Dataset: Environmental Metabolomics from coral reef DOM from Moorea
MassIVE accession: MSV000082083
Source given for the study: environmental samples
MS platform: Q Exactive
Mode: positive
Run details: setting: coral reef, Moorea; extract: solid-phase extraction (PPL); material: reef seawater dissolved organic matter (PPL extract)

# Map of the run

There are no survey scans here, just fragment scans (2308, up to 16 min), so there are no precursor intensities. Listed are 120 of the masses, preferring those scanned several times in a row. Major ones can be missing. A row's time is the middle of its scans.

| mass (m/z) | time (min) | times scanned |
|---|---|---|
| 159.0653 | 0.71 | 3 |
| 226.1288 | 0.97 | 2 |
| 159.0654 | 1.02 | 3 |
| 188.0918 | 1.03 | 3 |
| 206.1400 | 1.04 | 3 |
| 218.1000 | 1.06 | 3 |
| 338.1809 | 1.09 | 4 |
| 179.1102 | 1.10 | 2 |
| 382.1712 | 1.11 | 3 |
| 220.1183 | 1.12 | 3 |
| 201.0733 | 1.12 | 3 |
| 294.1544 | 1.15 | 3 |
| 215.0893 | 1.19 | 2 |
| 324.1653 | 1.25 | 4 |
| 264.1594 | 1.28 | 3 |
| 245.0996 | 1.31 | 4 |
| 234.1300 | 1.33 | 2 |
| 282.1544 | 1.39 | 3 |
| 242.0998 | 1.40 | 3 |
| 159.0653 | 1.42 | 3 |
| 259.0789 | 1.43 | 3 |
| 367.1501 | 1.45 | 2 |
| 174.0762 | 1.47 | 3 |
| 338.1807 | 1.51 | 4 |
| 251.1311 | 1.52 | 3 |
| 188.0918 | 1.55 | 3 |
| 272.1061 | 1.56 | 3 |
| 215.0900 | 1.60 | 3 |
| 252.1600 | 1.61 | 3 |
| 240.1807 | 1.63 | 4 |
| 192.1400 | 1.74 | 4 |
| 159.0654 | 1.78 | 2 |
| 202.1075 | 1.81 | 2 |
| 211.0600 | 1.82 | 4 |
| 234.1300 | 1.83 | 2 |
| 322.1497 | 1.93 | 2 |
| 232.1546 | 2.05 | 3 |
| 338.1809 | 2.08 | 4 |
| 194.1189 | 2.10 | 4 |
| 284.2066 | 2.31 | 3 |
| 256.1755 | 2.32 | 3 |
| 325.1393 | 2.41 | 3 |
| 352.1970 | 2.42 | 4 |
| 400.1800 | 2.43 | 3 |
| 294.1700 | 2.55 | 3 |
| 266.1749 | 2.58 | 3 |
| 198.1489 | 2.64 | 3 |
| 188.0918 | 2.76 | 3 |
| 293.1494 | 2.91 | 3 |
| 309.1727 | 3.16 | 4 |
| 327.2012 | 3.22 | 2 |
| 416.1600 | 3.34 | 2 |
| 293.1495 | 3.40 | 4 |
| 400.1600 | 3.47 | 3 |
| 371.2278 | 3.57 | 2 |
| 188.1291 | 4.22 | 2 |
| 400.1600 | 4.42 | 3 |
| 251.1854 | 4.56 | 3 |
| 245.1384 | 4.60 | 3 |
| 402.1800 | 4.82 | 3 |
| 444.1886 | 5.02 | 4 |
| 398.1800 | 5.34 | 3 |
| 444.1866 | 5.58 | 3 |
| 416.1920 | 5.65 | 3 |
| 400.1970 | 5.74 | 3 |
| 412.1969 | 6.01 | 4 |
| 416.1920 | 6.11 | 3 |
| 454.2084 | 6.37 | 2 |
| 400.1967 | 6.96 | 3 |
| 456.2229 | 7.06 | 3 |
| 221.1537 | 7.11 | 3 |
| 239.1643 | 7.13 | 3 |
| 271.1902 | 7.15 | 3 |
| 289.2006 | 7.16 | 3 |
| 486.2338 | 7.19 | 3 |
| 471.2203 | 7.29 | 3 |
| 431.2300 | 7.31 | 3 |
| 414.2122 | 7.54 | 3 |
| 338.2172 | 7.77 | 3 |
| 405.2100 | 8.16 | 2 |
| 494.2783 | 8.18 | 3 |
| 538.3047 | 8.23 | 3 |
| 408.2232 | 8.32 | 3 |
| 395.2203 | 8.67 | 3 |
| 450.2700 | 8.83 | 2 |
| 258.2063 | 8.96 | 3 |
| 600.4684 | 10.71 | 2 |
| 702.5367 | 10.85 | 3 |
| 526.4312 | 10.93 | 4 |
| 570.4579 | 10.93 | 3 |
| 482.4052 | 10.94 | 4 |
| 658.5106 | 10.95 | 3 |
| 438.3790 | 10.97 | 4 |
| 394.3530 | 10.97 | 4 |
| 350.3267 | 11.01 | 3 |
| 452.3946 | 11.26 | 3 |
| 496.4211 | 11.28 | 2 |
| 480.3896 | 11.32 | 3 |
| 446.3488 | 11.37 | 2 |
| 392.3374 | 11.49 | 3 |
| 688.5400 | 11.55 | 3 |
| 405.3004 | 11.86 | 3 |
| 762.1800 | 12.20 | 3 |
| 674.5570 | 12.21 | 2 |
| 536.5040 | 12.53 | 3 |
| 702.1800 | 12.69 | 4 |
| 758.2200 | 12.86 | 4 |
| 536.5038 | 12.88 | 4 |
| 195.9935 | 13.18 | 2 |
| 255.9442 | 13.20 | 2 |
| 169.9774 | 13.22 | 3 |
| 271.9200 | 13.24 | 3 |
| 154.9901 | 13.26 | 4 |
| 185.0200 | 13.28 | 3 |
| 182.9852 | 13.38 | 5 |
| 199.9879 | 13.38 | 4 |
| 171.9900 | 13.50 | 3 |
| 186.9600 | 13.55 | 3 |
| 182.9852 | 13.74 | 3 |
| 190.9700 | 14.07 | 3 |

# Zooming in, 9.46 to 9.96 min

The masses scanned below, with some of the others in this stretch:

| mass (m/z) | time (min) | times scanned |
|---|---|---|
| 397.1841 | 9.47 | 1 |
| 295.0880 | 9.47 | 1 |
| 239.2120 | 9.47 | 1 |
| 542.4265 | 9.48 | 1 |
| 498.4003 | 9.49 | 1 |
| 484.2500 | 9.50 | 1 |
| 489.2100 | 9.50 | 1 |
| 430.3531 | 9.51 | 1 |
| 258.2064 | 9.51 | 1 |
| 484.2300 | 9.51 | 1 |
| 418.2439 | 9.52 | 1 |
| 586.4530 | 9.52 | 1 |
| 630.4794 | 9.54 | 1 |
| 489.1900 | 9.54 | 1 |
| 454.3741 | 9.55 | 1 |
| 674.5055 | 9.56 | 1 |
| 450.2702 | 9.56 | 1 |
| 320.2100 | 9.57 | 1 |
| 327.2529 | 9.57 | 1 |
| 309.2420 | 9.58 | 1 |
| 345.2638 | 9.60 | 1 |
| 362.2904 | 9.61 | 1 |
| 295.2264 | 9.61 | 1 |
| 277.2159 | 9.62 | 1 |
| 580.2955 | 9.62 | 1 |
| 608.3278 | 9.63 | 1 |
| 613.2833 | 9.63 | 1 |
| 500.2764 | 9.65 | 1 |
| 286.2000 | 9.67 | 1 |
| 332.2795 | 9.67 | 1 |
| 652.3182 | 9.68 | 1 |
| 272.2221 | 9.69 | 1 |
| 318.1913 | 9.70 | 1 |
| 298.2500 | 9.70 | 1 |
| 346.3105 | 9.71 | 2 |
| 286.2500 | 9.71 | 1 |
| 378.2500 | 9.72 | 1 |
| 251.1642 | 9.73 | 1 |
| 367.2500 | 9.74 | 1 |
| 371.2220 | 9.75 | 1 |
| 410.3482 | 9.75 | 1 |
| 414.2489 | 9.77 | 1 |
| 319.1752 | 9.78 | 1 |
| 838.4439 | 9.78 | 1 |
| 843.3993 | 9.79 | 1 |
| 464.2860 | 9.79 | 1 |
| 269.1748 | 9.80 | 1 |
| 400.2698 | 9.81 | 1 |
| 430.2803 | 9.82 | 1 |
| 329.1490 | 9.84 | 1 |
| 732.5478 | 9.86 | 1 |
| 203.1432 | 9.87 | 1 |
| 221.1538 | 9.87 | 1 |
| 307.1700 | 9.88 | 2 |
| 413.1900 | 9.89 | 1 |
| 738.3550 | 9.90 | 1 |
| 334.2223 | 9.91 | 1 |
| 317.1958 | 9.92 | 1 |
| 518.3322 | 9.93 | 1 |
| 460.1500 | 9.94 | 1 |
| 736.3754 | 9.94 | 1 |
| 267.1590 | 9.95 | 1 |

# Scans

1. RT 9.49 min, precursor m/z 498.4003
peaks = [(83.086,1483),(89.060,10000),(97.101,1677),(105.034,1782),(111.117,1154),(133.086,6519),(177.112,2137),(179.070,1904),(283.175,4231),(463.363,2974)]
Likely formula C25H52O8 ([M+NH4]+, ion C25H56NO8+). Confidence 0.98.
Fragment ions:
  83.086: C6H11+
  89.060: C4H9O2+
  97.101: C7H13+
  105.034: C7H5O+
  111.117: C8H15+
  133.086: C6H13O3+
  177.112: C8H17O4+
  179.070: C10H11O3+
  283.175: C12H27O7+
  463.363: C25H51O7+

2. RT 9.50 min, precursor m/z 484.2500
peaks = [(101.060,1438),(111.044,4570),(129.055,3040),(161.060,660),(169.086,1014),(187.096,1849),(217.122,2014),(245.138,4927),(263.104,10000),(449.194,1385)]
Fragments with one fitting formula: 129.055 C6H9O3+, 111.044 C6H7O2+, 101.060 C5H9O2+.

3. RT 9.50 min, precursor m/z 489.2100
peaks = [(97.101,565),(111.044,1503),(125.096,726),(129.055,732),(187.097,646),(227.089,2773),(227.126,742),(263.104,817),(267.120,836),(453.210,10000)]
Fragments with one fitting formula: 129.055 C6H9O3+, 125.096 C8H13O+, 111.044 C6H7O2+, 97.101 C7H13+. Ranked ion formulas (unconfirmed): C24H34NaO9+, score 0.15.

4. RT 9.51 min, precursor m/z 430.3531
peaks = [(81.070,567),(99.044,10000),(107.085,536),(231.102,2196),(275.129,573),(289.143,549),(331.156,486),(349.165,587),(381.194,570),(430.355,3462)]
Ranked ion formulas (unconfirmed): C24H48NO5+, score 0.72. Assuming C24H48NO5+: assigned product ions: 107.085 C8H11+, 99.044 C5H7O2+, 81.070 C6H9+.

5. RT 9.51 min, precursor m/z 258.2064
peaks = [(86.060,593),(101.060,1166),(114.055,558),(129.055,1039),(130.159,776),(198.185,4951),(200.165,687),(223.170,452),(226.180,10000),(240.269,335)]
Composition C14H28NO3+; not identified further. Confidence 1.00. Class: Fatty Acyls.
Fragment ions:
  86.060: C4H8NO+
  101.060: C5H9O2+
  114.055: C5H8NO2+
  129.055: C6H9O3+
  130.159: C8H20N+
  198.185: C12H24NO+
  200.165: C11H22NO2+
  223.170: C14H23O2+
  226.180: C13H24NO2+

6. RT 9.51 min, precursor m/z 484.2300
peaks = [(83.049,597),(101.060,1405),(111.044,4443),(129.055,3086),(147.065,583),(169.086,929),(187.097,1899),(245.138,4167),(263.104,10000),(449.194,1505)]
Neutral losses: H2O + NH3 to 449.194. Fragments with one fitting formula: 129.055 C6H9O3+, 111.044 C6H7O2+, 101.060 C5H9O2+, 83.049 C5H7O+. Ranked ion formulas (unconfirmed): C20H39NO10P+, score 0.23.

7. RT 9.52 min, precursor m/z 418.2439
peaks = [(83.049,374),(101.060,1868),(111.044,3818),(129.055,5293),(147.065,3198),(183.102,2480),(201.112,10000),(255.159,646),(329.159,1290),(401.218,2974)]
Composition C20H36NO8+; not identified further. Confidence 1.00.
Fragment ions:
  101.060: C5H9O2+
  111.044: C6H7O2+
  129.055: C6H9O3+
  147.065: C6H11O4+
  183.102: C10H15O3+
  201.112: C10H17O4+
  255.159: C14H23O4+
  329.159: C16H25O7+
  401.218: C20H33O8+

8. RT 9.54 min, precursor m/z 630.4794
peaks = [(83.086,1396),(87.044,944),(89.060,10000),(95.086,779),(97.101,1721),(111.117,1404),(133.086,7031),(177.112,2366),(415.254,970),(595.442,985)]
Best ion formula, uncertain: C31H68NO11+. Confidence 0.78. Class: Organooxygen compounds.
Fragment ions:
  83.086: C6H11+
  87.044: C4H7O2+
  89.060: C4H9O2+
  95.086: C7H11+
  97.101: C7H13+
  111.117: C8H15+
  133.086: C6H13O3+
  177.112: C8H17O4+
  415.254: C18H39O10+
  595.442: C31H63O10+

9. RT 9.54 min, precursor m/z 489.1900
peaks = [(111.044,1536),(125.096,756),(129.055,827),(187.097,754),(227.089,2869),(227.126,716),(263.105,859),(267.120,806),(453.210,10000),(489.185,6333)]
Fragments with one fitting formula: 129.055 C6H9O3+, 125.096 C8H13O+, 111.044 C6H7O2+.

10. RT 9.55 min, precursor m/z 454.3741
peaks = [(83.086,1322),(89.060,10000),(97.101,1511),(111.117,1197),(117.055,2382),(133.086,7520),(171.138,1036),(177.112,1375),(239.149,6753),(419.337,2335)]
Tentatively CCCCCCCCCCCOCCOCCOCCOCCOCCOCCO or a related isomer (C23H48O7, [M+NH4]+). Confidence 0.52.
Fragment ions:
  83.086: C6H11+
  89.060: C4H9O2+
  97.101: C7H13+
  111.117: C8H15+
  117.055: C5H9O3+
  133.086: C6H13O3+
  171.138: C10H19O2+
  177.112: C8H17O4+
  239.149: C10H23O6+
  419.337: C23H47O6+

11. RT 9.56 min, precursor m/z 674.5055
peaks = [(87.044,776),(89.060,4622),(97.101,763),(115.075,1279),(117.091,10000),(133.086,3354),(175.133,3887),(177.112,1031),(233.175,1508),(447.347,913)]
Likely PPG (11), CC(O)COC(C)COC(C)COC(C)COC(C)COC(C)COC(C)COC(C)COC(C)COC(C)COC(C)CO or a close isomer (C33H68O12, [M+NH4]+). Confidence 0.75. Class: Organooxygen compounds.
Candidates for C33H68O12 [M+NH4]+, with the chance of each:
  PPG (11), CC(O)COC(C)COC(C)COC(C)COC(C)COC(C)COC(C)COC(C)COC(C)COC(C)COC(C)CO (0.49)
  not listed (0.51)
Fragment ions:
  87.044: C4H7O2+
  89.060: C4H9O2+
  97.101: C7H13+
  115.075: C6H11O2+
  117.091: C6H13O2+
  133.086: C6H13O3+
  175.133: C9H19O3+
  177.112: C8H17O4+
  233.175: C12H25O4+

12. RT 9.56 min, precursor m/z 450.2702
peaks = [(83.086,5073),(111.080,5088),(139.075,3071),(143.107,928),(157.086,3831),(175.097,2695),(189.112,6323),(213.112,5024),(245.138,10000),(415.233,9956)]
Likely formula C21H36O9 ([M+NH4]+, ion C21H40NO9+). Confidence 0.99. Class: Glycerolipids.
Fragment ions:
  83.086: C6H11+
  111.080: C7H11O+
  139.075: C8H11O2+
  143.107: C8H15O2+
  157.086: C8H13O3+
  175.097: C8H15O4+
  189.112: C9H17O4+
  213.112: C11H17O4+
  245.138: C12H21O5+
  415.233: C21H35O8+

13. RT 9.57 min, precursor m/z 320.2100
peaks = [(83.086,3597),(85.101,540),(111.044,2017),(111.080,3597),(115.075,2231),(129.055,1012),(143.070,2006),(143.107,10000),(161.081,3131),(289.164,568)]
Fragments with one fitting formula: 143.107 C8H15O2+, 115.075 C6H11O2+, 111.080 C7H11O+, 111.044 C6H7O2+, 85.101 C6H13+, 83.086 C6H11+.

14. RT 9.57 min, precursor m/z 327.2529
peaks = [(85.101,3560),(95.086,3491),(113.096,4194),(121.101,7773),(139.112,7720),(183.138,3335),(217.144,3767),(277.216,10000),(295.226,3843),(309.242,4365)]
Likely formula C19H34O4 ([M+H]+, ion C19H35O4+). Confidence 0.95. Class: Fatty Acyls.
Fragment ions:
  85.101: C6H13+
  95.086: C7H11+
  113.096: C7H13O+
  121.101: C9H13+
  139.112: C9H15O+
  183.138: C11H19O2+
  217.144: C11H21O4+
  277.216: C18H29O2+
  295.226: C18H31O3+
  309.242: C19H33O3+

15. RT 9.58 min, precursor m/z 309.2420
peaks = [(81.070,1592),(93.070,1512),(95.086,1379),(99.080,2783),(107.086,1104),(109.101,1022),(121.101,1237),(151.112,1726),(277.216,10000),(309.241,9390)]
Elutes with scan 14, and the two masses fit one molecule, C19H34O4, as [M+H]+ there and [M+H-H2O]+ here. That would make the ion C19H33O3+.
Fragment ions:
  81.070: C6H9+
  93.070: C7H9+
  95.086: C7H11+
  99.080: C6H11O+
  107.086: C8H11+
  109.101: C8H13+
  121.101: C9H13+
  151.112: C10H15O+
  277.216: C18H29O2+
  309.241: C19H33O3+ precursor

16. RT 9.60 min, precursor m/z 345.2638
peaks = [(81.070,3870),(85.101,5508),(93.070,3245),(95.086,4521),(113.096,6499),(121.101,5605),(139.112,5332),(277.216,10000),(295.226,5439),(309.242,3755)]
A weak lead: FA 18:1;O3 methyl ester, C19H36O5, [M+H]+. Confidence 0.54.
Fragment ions:
  81.070: C6H9+
  85.101: C6H13+
  93.070: C7H9+
  95.086: C7H11+
  113.096: C7H13O+
  121.101: C9H13+
  139.112: C9H15O+
  277.216: C18H29O2+
  295.226: C18H31O3+
  309.242: C19H33O3+

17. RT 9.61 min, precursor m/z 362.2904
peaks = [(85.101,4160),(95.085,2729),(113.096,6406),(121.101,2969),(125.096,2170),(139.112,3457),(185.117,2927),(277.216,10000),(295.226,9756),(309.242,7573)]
Elutes with scan 16, and together they fit one molecule, C19H36O5, as [M+H]+ there and [M+NH4]+ here. A weak lead: FA 18:1;O3 methyl ester, C19H36O5, [M+NH4]+. Confidence 0.56.
Fragment ions:
  85.101: C6H13+
  95.085: C7H11+
  113.096: C7H13O+
  121.101: C9H13+
  125.096: C8H13O+
  139.112: C9H15O+
  185.117: C10H17O3+
  277.216: C18H29O2+
  295.226: C18H31O3+
  309.242: C19H33O3+

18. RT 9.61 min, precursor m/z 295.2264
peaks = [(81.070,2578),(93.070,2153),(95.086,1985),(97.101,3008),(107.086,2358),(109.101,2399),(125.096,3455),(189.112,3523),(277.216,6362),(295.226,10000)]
Composition C18H31O3+; not identified further. Confidence 1.00.
Fragment ions:
  81.070: C6H9+
  93.070: C7H9+
  95.086: C7H11+
  97.101: C7H13+
  107.086: C8H11+
  109.101: C8H13+
  125.096: C8H13O+
  277.216: C18H29O2+
  295.226: C18H31O3+ precursor

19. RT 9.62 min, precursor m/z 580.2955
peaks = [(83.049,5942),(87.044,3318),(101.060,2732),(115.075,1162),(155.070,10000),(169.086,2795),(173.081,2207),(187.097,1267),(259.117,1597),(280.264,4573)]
Composition C26H46NO13+; not identified further. Confidence 1.00.
Fragment ions:
  83.049: C5H7O+
  87.044: C4H7O2+
  101.060: C5H9O2+
  115.075: C6H11O2+
  155.070: C8H11O3+
  169.086: C9H13O3+
  173.081: C8H13O4+
  187.097: C9H15O4+
  259.117: C12H19O6+
  280.264: C18H34NO+

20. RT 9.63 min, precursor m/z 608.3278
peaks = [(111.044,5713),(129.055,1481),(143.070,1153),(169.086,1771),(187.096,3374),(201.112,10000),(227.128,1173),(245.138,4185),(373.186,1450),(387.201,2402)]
Likely formula C28H46O13 ([M+NH4]+, ion C28H50NO13+). Confidence 0.99.
Fragment ions:
  111.044: C6H7O2+
  129.055: C6H9O3+
  143.070: C7H11O3+
  169.086: C9H13O3+
  187.096: C9H15O4+
  201.112: C10H17O4+
  227.128: C12H19O4+
  245.138: C12H21O5+
  373.186: C18H29O8+
  387.201: C19H31O8+

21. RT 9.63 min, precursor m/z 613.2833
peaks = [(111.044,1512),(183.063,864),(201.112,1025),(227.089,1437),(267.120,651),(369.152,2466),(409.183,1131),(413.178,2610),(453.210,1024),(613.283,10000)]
Elutes with scan 20, and the two masses fit one molecule, C28H46O13, as [M+NH4]+ there and [M+Na]+ here. So this ion is probably C28H46NaO13+.
Fragment ions:
  111.044: C6H7O2+
  183.063: C7H12NaO4+
  201.112: C10H17O4+
  227.089: C9H16NaO5+
  267.120: C12H20NaO5+
  369.152: C16H26NaO8+
  409.183: C19H30NaO8+
  413.178: C18H30NaO9+
  453.210: C21H34NaO9+
  613.283: C28H46NaO13+ precursor

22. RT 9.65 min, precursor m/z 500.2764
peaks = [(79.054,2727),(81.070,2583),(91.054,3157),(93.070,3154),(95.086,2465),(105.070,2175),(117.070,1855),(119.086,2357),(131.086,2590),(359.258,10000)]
LPE 20:5, C25H42NO7P, [M+H]+; lysophosphatidylethanolamine by its class-specific fragments. Double-bond position and branching are not determined.
Fragment ions:
  79.054: C6H7+
  81.070: C6H9+
  91.054: C7H7+
  93.070: C7H9+
  95.086: C7H11+
  105.070: C8H9+
  117.070: C9H9+
  119.086: C9H11+
  131.086: C10H11+
  359.258: C23H35O3+

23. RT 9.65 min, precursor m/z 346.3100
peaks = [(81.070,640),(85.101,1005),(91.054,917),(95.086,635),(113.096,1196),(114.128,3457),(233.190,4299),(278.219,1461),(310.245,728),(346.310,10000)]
Composition C23H40NO+; not identified further. This scan alone may not settle the call. Confidence 0.91.
Fragment ions:
  81.070: C6H9+
  85.101: C6H13+
  91.054: C7H7+
  95.086: C7H11+
  113.096: C7H13O+
  114.128: C7H16N+
  233.190: C16H25O+
  346.310: C23H40NO+ precursor

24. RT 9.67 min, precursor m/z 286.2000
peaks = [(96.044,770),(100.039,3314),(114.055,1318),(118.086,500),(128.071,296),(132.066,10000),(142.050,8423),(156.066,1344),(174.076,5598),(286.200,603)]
Composition C15H28NO4+; not identified further. Confidence 0.97. Class: Carboxylic acids and derivatives.
Fragment ions:
  96.044: C5H6NO+
  100.039: C4H6NO2+
  114.055: C5H8NO2+
  118.086: C5H12NO2+
  132.066: C5H10NO3+
  142.050: C6H8NO3+
  156.066: C7H10NO3+
  174.076: C7H12NO4+
  286.200: C15H28NO4+ precursor

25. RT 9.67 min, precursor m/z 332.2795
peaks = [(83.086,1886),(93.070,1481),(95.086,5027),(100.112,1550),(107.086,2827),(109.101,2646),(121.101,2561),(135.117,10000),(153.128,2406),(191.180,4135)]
Likely formula C18H34O4 ([M+NH4]+, ion C18H38NO4+). Confidence 0.86.
Candidates for C18H34O4 [M+NH4]+, with the chance of each:
  CC(C)CC(C)(C#CC(C)(CC(C)C)OCCO)OCCO (0.29)
  not listed (0.71)
Fragment ions:
  83.086: C6H11+
  93.070: C7H9+
  95.086: C7H11+
  107.086: C8H11+
  109.101: C8H13+
  121.101: C9H13+
  135.117: C10H15+
  153.128: C10H17O+

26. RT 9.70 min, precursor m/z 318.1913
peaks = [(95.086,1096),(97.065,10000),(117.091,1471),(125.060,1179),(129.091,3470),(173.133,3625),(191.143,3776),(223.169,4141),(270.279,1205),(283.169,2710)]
Best ion formula, uncertain: C15H28NO6+. Confidence 0.54.
Fragment ions:
  95.086: C7H11+
  97.065: C6H9O+
  117.091: C6H13O2+
  125.060: C7H9O2+
  129.091: C7H13O2+
  173.133: C13H17+
  191.143: C13H19O+
  223.169: C14H23O2+

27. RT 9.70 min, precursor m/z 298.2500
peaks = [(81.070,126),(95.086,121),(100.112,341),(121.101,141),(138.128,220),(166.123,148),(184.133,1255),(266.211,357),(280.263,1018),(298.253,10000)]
Fragments with one fitting formula: 166.123 C10H16NO+, 138.128 C9H16N+, 121.101 C9H13+, 100.112 C6H14N+, 95.086 C7H11+, 81.070 C6H9+.

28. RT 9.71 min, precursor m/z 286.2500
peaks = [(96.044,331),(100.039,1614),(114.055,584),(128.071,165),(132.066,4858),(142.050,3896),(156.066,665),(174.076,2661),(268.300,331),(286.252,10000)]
Fragments with one fitting formula: 114.055 C5H8NO2+, 100.039 C4H6NO2+.

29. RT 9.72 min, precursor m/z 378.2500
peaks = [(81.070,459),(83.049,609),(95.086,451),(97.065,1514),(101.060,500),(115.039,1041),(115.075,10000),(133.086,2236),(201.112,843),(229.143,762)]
Fragments with one fitting formula: 133.086 C6H13O3+, 115.075 C6H11O2+, 115.039 C5H7O3+, 101.060 C5H9O2+, 97.065 C6H9O+, 83.049 C5H7O+. Often a marker: 133.086 (polyethylene glycol unit); isomers are possible. Ranked ion formulas (unconfirmed): C18H36NO7+, score 0.16.

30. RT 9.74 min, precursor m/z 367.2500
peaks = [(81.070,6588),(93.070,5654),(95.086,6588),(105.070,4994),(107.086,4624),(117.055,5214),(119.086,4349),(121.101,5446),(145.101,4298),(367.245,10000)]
Likely formula C21H34O5 ([M+H]+, ion C21H35O5+). Confidence 0.78.
Fragment ions:
  81.070: C6H9+
  93.070: C7H9+
  95.086: C7H11+
  105.070: C8H9+
  107.086: C8H11+
  117.055: C5H9O3+
  119.086: C9H11+
  121.101: C9H13+
  145.101: C11H13+
  367.245: C21H35O5+ precursor

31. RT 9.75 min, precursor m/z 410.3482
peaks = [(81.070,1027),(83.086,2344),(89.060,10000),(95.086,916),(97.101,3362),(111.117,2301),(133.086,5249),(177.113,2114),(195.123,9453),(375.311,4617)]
Neutral losses: H2O + NH3 to 375.311. Fragments with one fitting formula: 133.086 C6H13O3+, 111.117 C8H15+, 97.101 C7H13+, 95.086 C7H11+, 89.060 C4H9O2+, 83.086 C6H11+, 81.070 C6H9+. Often a marker: 133.086 (polyethylene glycol unit), 89.060 (polyethylene glycol unit); isomers are possible.

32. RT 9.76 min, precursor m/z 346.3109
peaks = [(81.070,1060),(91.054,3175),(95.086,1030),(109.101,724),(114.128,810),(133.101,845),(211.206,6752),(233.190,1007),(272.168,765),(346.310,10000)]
Composition C23H40NO+; not identified further. Confidence 0.97.
Candidates for C23H40NO [M]+, with the chance of each:
  CCCCCCCCCC(=O)CCCC[N+](C)(C)Cc1ccccc1 (in silico) (0.12)
  not listed (0.88)
Fragment ions:
  81.070: C6H9+
  91.054: C7H7+
  95.086: C7H11+
  109.101: C8H13+
  114.128: C7H16N+
  133.101: C10H13+
  211.206: C14H27O+
  233.190: C16H25O+
  346.310: C23H40NO+ precursor

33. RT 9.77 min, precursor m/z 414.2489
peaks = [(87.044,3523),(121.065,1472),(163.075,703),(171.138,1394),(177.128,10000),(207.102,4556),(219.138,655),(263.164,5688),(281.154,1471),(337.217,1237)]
Likely formula C21H32O7 ([M+NH4]+, ion C21H36NO7+). Confidence 0.85. Class: Benzene and substituted derivatives.
Fragment ions:
  87.044: C4H7O2+
  121.065: C8H9O+
  163.075: C10H11O2+
  171.138: C10H19O2+
  177.128: C12H17O+
  207.102: C12H15O3+
  219.138: C14H19O2+
  263.164: C16H23O3+
  281.154: C19H21O2+

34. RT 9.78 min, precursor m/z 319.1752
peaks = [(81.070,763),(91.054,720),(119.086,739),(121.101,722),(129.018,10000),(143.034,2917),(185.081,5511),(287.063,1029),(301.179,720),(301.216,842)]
Likely formula C15H26O7 ([M+H]+, ion C15H27O7+). This scan alone may not settle the call. Confidence 0.84.
Fragment ions:
  81.070: C6H9+
  91.054: C7H7+
  119.086: C9H11+
  121.101: C9H13+
  129.018: C5H5O4+
  143.034: C6H7O4+
  185.081: C9H13O4+

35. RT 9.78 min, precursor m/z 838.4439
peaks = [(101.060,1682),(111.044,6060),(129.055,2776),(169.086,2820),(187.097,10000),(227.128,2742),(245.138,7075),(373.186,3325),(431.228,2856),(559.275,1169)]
Likely formula C39H64O18 ([M+NH4]+, ion C39H68NO18+). Confidence 0.82.
Fragment ions:
  101.060: C5H9O2+
  111.044: C6H7O2+
  129.055: C6H9O3+
  169.086: C9H13O3+
  187.097: C9H15O4+
  227.128: C12H19O4+
  245.138: C12H21O5+
  373.186: C18H29O8+
  431.228: C21H35O9+
  559.275: C27H43O12+

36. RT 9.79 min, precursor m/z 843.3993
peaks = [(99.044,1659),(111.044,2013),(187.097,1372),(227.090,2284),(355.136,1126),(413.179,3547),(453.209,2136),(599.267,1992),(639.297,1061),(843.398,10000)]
Elutes with scan 35, and together they fit one molecule, C39H64O18, as [M+NH4]+ there and [M+Na]+ here. The ion is then C39H64NaO18+.
Fragment ions:
  99.044: C5H7O2+
  111.044: C6H7O2+
  187.097: C9H15O4+
  227.090: C9H16NaO5+
  355.136: C15H24NaO8+
  413.179: C18H30NaO9+
  453.209: C21H34NaO9+
  599.267: C27H44NaO13+
  639.297: C30H48NaO13+
  843.398: C39H64NaO18+ precursor

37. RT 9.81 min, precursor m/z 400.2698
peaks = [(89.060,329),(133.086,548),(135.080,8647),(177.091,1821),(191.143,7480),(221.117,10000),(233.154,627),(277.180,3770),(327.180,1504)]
Likely formula C21H34O6 ([M+NH4]+, ion C21H38NO6+). Confidence 0.97.
Candidates for C21H34O6 [M+NH4]+, with the chance of each:
  Cc1c(CCC(=O)OCCOCCOCCO)cc(C(C)(C)C)c(O)c1C (in silico) (0.10)
  not listed (0.90)
Fragment ions:
  135.080: C9H11O+
  177.091: C11H13O2+
  191.143: C13H19O+
  327.180: C17H27O6+

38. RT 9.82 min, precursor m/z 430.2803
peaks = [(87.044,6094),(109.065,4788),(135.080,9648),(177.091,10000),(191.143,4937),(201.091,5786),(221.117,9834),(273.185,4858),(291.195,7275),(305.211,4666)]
Fragments with one fitting formula: 135.080 C9H11O+, 109.065 C7H9O+, 87.044 C4H7O2+. Ranked ion formulas (unconfirmed): C22H40NO7+, score 0.48.

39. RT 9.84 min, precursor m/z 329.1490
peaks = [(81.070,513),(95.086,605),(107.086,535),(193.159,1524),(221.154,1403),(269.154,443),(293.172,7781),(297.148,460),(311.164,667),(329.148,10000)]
Neutral losses: HCl to 293.172. Fragments with one fitting formula: 107.086 C8H11+, 95.086 C7H11+, 81.070 C6H9+.

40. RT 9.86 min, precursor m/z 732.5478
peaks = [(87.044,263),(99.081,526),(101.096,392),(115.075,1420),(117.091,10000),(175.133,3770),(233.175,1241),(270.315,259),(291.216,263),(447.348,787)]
[M+NH4]+ of C36H74O13, probably PPG (12), CC(O)COC(C)COC(C)COC(C)COC(C)COC(C)COC(C)COC(C)COC(C)COC(C)COC(C)COC(C)CO. Confidence 0.89. Class: Organooxygen compounds.
Candidates for C36H74O13 [M+NH4]+, with the chance of each:
  PPG (12), CC(O)COC(C)COC(C)COC(C)COC(C)COC(C)COC(C)COC(C)COC(C)COC(C)COC(C)COC(C)CO (0.89)
  not listed (0.11)
Fragment ions:
  99.081: C6H11O+
  115.075: C6H11O2+
  117.091: C6H13O2+
  175.133: C9H19O3+
  233.175: C12H25O4+

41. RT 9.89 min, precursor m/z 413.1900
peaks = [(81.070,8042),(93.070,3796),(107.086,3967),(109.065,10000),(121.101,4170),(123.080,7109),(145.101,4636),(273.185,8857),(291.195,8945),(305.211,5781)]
Fragments with one fitting formula: 145.101 C11H13+, 123.080 C8H11O+, 121.101 C9H13+, 109.065 C7H9O+, 107.086 C8H11+, 93.070 C7H9+, 81.070 C6H9+. Ranked ion formulas (unconfirmed): C23H29N2O3S+, score 0.28.

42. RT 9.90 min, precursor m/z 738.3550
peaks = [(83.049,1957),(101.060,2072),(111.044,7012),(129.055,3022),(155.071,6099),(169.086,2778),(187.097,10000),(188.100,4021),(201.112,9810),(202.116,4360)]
Likely formula C33H52O17 ([M+NH4]+, ion C33H56NO17+). Confidence 0.89. Class: Carboxylic acids and derivatives. This scan alone may not settle the call.
Fragment ions:
  83.049: C5H7O+
  101.060: C5H9O2+
  111.044: C6H7O2+
  129.055: C6H9O3+
  155.071: C8H11O3+
  169.086: C9H13O3+
  187.097: C9H15O4+
  201.112: C10H17O4+

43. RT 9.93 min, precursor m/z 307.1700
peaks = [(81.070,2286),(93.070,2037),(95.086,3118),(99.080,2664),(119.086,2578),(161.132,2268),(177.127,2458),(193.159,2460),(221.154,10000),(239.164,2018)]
Fragments with one fitting formula: 161.132 C12H17+, 119.086 C9H11+, 99.080 C6H11O+, 95.086 C7H11+, 93.070 C7H9+, 81.070 C6H9+. Ranked ion formulas (unconfirmed): C21H23O2+, score 0.45.

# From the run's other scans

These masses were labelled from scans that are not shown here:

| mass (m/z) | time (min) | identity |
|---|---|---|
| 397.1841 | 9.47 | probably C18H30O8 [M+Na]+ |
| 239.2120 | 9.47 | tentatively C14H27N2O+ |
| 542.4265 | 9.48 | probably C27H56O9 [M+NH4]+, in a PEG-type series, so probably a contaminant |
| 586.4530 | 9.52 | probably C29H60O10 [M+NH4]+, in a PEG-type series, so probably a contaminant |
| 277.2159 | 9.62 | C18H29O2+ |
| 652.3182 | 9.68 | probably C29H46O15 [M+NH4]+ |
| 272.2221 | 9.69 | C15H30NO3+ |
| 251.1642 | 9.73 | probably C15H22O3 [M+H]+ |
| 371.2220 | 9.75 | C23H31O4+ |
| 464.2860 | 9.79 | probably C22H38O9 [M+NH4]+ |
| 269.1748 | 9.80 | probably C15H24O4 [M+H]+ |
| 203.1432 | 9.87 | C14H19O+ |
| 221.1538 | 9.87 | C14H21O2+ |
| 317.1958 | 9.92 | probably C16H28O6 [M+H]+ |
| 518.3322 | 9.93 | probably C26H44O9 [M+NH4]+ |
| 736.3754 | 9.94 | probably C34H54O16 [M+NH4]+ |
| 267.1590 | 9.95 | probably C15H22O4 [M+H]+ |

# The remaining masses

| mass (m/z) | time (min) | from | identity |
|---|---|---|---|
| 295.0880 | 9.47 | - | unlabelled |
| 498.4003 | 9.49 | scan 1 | probably C25H52O8 [M+NH4]+, in a PEG-type series, so probably a contaminant |
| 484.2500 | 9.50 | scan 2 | unlabelled |
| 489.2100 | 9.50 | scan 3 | unlabelled |
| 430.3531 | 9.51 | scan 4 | unlabelled |
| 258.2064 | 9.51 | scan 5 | C14H28NO3+ |
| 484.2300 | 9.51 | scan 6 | unlabelled |
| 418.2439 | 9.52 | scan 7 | C20H36NO8+ |
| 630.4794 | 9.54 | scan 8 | tentatively C31H68NO11+, in a PEG-type series, so probably a contaminant |
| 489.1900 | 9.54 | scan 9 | unlabelled |
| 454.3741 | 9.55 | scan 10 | tentatively CCCCCCCCCCCOCCOCCOCCOCCOCCOCCO or an isomer, C23H48O7 [M+NH4]+, usually a lab contaminant |
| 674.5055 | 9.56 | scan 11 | likely PPG (11) or an isomer, C33H68O12 [M+NH4]+, usually a lab contaminant |
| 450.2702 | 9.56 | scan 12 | probably C21H36O9 [M+NH4]+ |
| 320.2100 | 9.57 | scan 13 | unlabelled |
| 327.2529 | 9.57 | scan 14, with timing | probably [M+H-H2O]+ of the molecule that gives 345.2638 (tentatively FA 18:1;O3 methyl ester) |
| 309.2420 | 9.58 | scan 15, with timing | probably [M+H-2H2O]+ of the molecule that gives 345.2638 (tentatively FA 18:1;O3 methyl ester) |
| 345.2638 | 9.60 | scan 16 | tentatively FA 18:1;O3 methyl ester, C19H36O5 [M+H]+ |
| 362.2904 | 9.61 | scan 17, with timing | probably [M+NH4]+ of the molecule that gives 345.2638 (tentatively FA 18:1;O3 methyl ester) |
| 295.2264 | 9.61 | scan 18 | C18H31O3+ |
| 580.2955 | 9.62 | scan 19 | C26H46NO13+ |
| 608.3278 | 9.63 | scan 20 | probably C28H46O13 [M+NH4]+ |
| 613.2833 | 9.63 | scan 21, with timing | probably [M+Na]+ of the molecule that gives 608.3278 (C28H46O13) |
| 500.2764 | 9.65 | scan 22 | LPE 20:5, C25H42NO7P [M+H]+ |
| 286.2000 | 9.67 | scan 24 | C15H28NO4+ |
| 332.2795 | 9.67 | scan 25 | probably C18H34O4 [M+NH4]+ |
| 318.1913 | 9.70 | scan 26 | tentatively C15H28NO6+ |
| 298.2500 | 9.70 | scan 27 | unlabelled |
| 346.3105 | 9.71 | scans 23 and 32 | probably C23H40NO+ |
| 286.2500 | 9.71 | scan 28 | unlabelled |
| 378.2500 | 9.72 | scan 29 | unlabelled |
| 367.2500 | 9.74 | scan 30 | probably C21H34O5 [M+H]+ |
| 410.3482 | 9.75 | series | likely a PEG-type polymer or detergent, in a series with steps of C2H4O |
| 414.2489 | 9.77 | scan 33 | probably C21H32O7 [M+NH4]+ |
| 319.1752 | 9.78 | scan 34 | probably C15H26O7 [M+H]+ |
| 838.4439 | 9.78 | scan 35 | probably C39H64O18 [M+NH4]+ |
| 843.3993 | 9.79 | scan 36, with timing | probably [M+Na]+ of the molecule that gives 838.4439 (C39H64O18) |
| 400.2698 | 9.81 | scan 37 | probably C21H34O6 [M+NH4]+ |
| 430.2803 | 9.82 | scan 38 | unlabelled |
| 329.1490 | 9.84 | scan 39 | unlabelled |
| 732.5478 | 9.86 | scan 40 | likely PPG (12), C36H74O13 [M+NH4]+, usually a lab contaminant |
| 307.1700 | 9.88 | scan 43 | unlabelled |
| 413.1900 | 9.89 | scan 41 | unlabelled |
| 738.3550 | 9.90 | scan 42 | probably C33H52O17 [M+NH4]+ |
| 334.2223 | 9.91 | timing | probably [M+NH4]+ of the molecule that gives 317.1958 (C16H28O6) |
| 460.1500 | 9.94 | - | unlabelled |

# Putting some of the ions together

- At 9.60 min, 4 masses probably come from one molecule, tentatively FA 18:1;O3 methyl ester (C19H36O5): 345.2638 [M+H]+, 362.2904 [M+NH4]+, 327.2529 [M+H-H2O]+ and 309.2420 [M+H-2H2O]+.
- At 9.63 min, 2 masses probably come from one molecule, C28H46O13: 608.3278 [M+NH4]+ and 613.2833 [M+Na]+.
- At 9.78 min, 2 masses probably come from one molecule, C39H64O18: 838.4439 [M+NH4]+ and 843.3993 [M+Na]+.
- At 9.92 min, 2 masses probably come from one molecule, C16H28O6: 317.1958 [M+H]+ and 334.2223 [M+NH4]+.